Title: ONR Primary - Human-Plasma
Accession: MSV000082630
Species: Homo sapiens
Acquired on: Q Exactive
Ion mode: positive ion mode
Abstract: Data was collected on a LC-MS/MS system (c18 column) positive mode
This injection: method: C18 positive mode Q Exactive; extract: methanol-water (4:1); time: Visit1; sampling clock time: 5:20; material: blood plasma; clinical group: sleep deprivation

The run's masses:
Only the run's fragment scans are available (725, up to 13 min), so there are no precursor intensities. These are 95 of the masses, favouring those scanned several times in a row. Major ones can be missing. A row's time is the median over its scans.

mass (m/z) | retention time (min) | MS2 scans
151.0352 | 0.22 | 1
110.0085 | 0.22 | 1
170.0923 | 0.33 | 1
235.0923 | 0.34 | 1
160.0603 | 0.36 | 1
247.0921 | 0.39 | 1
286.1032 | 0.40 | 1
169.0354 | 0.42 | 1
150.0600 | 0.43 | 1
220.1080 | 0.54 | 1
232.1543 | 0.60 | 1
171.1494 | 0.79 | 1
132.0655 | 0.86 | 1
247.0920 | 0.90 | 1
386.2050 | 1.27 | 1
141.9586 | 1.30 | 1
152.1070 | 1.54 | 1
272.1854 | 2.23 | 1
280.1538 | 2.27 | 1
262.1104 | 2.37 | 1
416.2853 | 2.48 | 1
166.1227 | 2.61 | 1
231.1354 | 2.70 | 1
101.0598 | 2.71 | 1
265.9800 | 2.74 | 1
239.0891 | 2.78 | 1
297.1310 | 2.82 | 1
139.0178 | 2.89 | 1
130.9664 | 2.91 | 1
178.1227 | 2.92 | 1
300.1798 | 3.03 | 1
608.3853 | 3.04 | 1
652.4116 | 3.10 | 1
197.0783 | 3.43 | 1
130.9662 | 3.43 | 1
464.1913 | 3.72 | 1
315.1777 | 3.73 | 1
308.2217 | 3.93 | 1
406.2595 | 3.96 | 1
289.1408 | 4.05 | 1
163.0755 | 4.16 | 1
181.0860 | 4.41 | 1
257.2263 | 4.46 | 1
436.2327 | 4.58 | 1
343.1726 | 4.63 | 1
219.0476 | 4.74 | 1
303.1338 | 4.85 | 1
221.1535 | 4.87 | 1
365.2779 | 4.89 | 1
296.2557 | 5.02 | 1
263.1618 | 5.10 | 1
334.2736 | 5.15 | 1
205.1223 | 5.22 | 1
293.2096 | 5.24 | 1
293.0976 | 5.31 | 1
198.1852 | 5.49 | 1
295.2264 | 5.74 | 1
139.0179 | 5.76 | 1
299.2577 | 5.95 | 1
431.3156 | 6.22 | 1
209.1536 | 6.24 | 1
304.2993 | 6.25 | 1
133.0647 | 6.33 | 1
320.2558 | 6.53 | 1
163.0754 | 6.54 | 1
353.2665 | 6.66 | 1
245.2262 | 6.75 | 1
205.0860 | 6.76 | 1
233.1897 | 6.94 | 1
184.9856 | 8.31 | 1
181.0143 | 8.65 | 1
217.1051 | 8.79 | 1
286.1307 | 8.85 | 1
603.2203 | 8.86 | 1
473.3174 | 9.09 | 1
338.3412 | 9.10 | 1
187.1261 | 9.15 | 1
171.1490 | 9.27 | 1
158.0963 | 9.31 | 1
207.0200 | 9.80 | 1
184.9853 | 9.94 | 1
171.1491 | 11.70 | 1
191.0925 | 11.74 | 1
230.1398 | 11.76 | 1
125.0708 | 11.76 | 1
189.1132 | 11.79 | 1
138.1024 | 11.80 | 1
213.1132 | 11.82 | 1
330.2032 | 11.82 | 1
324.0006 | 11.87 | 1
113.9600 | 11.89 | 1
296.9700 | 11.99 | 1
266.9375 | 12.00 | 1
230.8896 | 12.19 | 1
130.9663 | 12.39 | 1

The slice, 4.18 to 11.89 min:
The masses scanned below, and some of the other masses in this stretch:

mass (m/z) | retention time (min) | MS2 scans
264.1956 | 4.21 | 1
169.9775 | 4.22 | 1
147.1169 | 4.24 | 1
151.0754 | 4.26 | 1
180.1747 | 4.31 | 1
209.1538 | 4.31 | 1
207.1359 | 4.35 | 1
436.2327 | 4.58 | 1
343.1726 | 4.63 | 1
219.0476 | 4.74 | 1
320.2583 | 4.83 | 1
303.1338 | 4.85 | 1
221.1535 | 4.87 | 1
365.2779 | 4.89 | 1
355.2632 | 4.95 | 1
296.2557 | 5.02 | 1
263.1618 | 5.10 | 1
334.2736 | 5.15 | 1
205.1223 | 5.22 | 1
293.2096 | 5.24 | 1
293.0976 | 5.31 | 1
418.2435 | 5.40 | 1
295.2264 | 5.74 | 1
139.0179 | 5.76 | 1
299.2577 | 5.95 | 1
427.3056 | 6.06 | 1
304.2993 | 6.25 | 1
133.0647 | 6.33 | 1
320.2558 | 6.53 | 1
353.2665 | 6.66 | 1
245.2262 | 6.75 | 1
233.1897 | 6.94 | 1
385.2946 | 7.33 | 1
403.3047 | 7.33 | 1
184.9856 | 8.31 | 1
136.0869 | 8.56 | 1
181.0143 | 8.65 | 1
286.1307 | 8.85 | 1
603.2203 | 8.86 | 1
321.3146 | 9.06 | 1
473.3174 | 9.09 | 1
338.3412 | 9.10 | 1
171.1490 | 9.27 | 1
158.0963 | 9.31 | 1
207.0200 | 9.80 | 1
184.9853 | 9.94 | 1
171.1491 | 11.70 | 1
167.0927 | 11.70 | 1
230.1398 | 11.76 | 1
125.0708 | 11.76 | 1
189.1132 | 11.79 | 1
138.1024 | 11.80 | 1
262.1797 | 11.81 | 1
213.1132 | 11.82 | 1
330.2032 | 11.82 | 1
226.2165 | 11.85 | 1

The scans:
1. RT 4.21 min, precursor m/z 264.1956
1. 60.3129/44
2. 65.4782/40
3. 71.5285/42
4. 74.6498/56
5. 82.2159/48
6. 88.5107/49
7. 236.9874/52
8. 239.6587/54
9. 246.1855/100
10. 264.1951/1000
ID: Neutral losses: H2O to 246.1855. Composition C16H26NO2+; not identified further. A better scan would help confirm this.

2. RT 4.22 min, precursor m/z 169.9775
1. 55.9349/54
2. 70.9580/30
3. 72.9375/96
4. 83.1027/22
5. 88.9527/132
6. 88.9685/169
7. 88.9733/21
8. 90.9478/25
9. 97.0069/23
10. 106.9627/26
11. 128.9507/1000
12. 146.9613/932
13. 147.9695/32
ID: Likely inorganic or metal-containing ion.

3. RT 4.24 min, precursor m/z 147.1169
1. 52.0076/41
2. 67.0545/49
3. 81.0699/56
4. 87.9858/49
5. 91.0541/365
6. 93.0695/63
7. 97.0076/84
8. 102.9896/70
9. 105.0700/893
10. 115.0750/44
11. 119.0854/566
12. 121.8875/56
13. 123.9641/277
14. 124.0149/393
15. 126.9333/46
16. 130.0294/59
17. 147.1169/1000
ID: Composition C11H15+; not identified further.

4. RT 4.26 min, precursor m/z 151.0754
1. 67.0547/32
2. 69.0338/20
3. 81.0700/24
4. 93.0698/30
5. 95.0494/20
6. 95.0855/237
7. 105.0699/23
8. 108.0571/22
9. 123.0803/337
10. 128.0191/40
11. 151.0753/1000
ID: Assigned ions: 123.0803 C8H11O+, 95.0855 C7H11+, 93.0698 C7H9+, 67.0547 C5H7+. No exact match. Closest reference: 4-Methylcatechol, Cc1ccc(O)c(O)c1 ([M+H]+ 125.0597), shifted by +26.0157 (+C2H2). That gives C9H10O2 ([M+H]+). Suggests C2H2 more (two carbons and a double bond). The formula is firmer than the structure.

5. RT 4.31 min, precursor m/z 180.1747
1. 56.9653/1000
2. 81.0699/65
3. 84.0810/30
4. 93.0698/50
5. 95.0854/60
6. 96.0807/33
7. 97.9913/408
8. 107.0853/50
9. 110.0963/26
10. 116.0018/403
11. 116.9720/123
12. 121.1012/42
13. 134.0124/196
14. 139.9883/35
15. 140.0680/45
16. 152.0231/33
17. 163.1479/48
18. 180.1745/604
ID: Composition C12H22N+; not identified further. Possibly formed in the source. Some main peaks are unassigned, so the spectrum may be mixed.

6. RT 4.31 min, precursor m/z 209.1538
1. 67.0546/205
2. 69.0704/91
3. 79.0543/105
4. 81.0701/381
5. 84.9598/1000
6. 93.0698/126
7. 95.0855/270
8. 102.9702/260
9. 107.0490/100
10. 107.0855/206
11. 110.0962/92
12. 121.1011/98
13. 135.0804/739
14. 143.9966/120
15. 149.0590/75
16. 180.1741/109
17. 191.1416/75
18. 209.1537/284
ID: Composition C13H21O2+; not identified further.

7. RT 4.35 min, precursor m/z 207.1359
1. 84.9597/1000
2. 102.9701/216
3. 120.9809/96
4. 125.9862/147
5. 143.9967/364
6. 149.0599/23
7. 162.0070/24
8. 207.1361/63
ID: Ion formula probably C11H20NaO2+. This ion alone may not settle the call. Some main peaks are unassigned, so the spectrum may be mixed.

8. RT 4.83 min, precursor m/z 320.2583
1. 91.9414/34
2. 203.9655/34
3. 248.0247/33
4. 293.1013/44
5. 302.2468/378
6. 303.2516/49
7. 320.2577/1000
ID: Composition C20H34NO2+; not identified further.
Ranked candidates for C20H33NO2 [M+H]+:
CC(O)C1CCC2C3CCC4NC(=O)CCC4(C)C3CCC12C: 0.09
CC12CCCC1C1CCC3CC(=O)NC(CO)CC3(C)C1CC2: 0.03
not listed: 0.88

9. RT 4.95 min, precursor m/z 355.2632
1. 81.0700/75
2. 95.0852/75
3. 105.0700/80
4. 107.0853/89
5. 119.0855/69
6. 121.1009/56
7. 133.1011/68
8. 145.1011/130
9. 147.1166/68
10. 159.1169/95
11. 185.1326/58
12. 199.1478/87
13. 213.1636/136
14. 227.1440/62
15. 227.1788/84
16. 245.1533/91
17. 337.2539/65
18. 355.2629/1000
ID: Composition C24H35O2+; not identified further.

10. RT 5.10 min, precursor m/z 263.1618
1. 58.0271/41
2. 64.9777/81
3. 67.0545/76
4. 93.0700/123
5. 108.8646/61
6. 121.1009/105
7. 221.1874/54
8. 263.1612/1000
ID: Composition C14H24NaO3+; not identified further. This ion alone may not settle the call.

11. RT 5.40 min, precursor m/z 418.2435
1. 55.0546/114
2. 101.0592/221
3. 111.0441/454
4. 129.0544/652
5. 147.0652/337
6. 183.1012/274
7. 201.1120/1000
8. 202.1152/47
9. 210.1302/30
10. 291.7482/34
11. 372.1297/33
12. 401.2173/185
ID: Composition C20H36NO8+; not identified further.

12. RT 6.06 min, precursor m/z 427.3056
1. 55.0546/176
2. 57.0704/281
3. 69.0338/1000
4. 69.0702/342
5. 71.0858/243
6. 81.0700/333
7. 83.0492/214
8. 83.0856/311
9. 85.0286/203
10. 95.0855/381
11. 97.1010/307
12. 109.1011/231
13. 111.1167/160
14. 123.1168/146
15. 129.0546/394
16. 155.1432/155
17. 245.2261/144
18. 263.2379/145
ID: Assigned ions: 129.0546 C6H9O3+, 95.0855 C7H11+, 69.0338 C4H5O+. Composition C24H43O6+; not identified further.
Ranked candidates:
CCCCCC=CCC=CCCCCCCCC(=O)OC(CO)C1OCC(O)C1O as [M+H]+: 0.09
CCCCCCC(O)CC=CCCCCCCCC(=O)OC(CO)C1OCC(O)C1O as [M+H-H2O]+: 0.04
not listed: 0.87

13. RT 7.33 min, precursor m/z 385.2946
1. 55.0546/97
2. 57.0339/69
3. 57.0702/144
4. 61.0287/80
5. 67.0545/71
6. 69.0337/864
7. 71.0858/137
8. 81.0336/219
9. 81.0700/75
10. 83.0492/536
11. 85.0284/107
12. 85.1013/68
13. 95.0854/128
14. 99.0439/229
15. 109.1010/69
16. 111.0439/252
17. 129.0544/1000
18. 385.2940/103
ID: Fragments: 129.0544 C6H9O3+, 111.0439 C6H7O2+, 83.0492 C5H7O+, 69.0337 C4H5O+. Composition C22H41O5+; not identified further.

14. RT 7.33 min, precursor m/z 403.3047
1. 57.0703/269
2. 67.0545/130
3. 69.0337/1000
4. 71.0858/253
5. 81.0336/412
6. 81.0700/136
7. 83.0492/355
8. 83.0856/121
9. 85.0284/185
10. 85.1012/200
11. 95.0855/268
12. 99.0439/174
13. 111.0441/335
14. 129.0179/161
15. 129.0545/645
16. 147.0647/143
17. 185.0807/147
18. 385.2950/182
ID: Neutral losses: H2O to 385.2950. Fragments: 129.0545 C6H9O3+, 83.0492 C5H7O+, 81.0336 C5H5O+, 69.0337 C4H5O+. [M+H]+ of C22H42O6; a weak lead is Span 40, CCCCCCCCCCCCCCCC(=O)OCC(O)C1OCC(O)C1O or something close to it.

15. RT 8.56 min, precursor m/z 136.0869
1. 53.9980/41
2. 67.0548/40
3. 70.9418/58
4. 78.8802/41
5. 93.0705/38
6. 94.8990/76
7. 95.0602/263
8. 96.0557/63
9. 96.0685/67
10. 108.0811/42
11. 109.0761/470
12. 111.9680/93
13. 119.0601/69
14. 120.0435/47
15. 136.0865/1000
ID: Composition C7H10N3+; not identified further.

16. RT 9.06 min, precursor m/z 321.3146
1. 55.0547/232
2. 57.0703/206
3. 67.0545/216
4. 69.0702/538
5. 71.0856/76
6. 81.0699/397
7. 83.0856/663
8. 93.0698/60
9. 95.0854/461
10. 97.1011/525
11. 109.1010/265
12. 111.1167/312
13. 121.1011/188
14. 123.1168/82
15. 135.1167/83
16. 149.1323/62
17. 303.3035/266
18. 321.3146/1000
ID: Composition C22H41O+; not identified further. Class: Fatty Acyls.

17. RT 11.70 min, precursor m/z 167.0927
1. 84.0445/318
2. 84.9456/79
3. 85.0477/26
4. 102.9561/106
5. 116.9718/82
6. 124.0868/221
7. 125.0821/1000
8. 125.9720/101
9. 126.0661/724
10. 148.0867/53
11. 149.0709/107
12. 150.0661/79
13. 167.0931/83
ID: Composition C7H11N4O+; not identified further.

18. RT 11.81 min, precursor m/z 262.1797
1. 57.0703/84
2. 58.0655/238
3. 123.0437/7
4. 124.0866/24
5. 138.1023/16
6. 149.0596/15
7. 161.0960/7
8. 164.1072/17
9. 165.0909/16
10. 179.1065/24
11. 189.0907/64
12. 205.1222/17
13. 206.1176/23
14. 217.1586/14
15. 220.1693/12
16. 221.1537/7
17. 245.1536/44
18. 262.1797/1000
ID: Composition C16H24NO2+; not identified further.

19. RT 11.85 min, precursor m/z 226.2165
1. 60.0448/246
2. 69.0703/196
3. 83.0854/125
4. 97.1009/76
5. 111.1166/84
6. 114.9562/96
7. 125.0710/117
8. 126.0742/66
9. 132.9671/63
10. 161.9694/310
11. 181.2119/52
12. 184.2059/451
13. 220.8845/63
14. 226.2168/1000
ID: Fragment formulas: 184.2059 C12H26N+, 69.0703 C5H9+, 60.0448 C2H6NO+. Composition C14H28NO+; not identified further.

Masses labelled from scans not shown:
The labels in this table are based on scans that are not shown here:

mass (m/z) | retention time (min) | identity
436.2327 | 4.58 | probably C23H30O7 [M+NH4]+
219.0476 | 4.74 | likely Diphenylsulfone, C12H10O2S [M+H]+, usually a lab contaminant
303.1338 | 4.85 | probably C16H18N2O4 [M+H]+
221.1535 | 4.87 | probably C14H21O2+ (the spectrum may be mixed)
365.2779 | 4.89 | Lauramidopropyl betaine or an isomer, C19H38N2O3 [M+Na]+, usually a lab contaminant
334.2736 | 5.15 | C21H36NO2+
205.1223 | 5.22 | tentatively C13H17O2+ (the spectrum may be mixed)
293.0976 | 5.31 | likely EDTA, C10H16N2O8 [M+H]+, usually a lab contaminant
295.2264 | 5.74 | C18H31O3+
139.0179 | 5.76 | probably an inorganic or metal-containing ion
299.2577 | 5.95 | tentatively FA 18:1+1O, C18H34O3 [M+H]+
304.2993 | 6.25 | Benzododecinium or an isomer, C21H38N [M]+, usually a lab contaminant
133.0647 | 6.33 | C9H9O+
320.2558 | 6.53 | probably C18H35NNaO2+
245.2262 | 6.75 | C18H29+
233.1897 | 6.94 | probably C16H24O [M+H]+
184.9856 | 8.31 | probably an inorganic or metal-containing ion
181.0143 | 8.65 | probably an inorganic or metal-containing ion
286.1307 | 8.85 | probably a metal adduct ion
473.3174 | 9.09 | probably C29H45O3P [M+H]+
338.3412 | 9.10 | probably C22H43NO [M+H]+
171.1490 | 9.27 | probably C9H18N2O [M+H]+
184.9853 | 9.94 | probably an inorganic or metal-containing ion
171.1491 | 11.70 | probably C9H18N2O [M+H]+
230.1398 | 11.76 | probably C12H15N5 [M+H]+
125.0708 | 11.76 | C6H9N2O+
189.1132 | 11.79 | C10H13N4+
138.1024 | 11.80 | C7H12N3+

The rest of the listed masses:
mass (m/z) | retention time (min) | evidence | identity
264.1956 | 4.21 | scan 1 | probably C16H26NO2+
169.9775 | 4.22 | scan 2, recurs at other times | probably an inorganic or metal-containing ion (perhaps background, or a peak's tail)
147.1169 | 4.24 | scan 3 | C11H15+
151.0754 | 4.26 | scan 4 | probably C9H10O2 [M+H]+
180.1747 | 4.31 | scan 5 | probably C12H22N+ (the spectrum may be mixed)
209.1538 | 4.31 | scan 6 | C13H21O2+
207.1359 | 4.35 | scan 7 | tentatively C11H20NaO2+ (the spectrum may be mixed)
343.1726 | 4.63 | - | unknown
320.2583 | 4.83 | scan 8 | C20H34NO2+
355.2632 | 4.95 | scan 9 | C24H35O2+
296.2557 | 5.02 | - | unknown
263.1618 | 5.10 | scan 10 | probably C14H24NaO3+
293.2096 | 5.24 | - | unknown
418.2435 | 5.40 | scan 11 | C20H36NO8+
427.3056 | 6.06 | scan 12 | C24H43O6+
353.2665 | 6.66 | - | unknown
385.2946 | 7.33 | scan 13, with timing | probably [M+H-H2O]+ of the molecule that gives 403.3047 (tentatively Span 40 or an isomer), usually a lab contaminant
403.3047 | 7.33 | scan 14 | tentatively Span 40 or an isomer, C22H42O6 [M+H]+, usually a lab contaminant
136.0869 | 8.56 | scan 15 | C7H10N3+
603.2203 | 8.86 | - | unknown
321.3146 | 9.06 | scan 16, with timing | probably [M+H-NH3]+ of the molecule that gives 338.3412 (C22H43NO)
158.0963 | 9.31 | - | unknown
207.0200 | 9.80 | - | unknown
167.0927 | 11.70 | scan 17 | C7H11N4O+
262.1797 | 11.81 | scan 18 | C16H24NO2+
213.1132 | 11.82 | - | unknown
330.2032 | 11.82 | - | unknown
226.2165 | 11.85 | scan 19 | C14H28NO+

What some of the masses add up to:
- At 7.33 min, 2 masses probably come from one molecule, tentatively Span 40 or an isomer (C22H42O6), usually a lab contaminant: 403.3047 [M+H]+ and 385.2946 [M+H-H2O]+.
- At 9.10 min, 2 masses probably come from one molecule, C22H43NO: 338.3412 [M+H]+ and 321.3146 [M+H-NH3]+.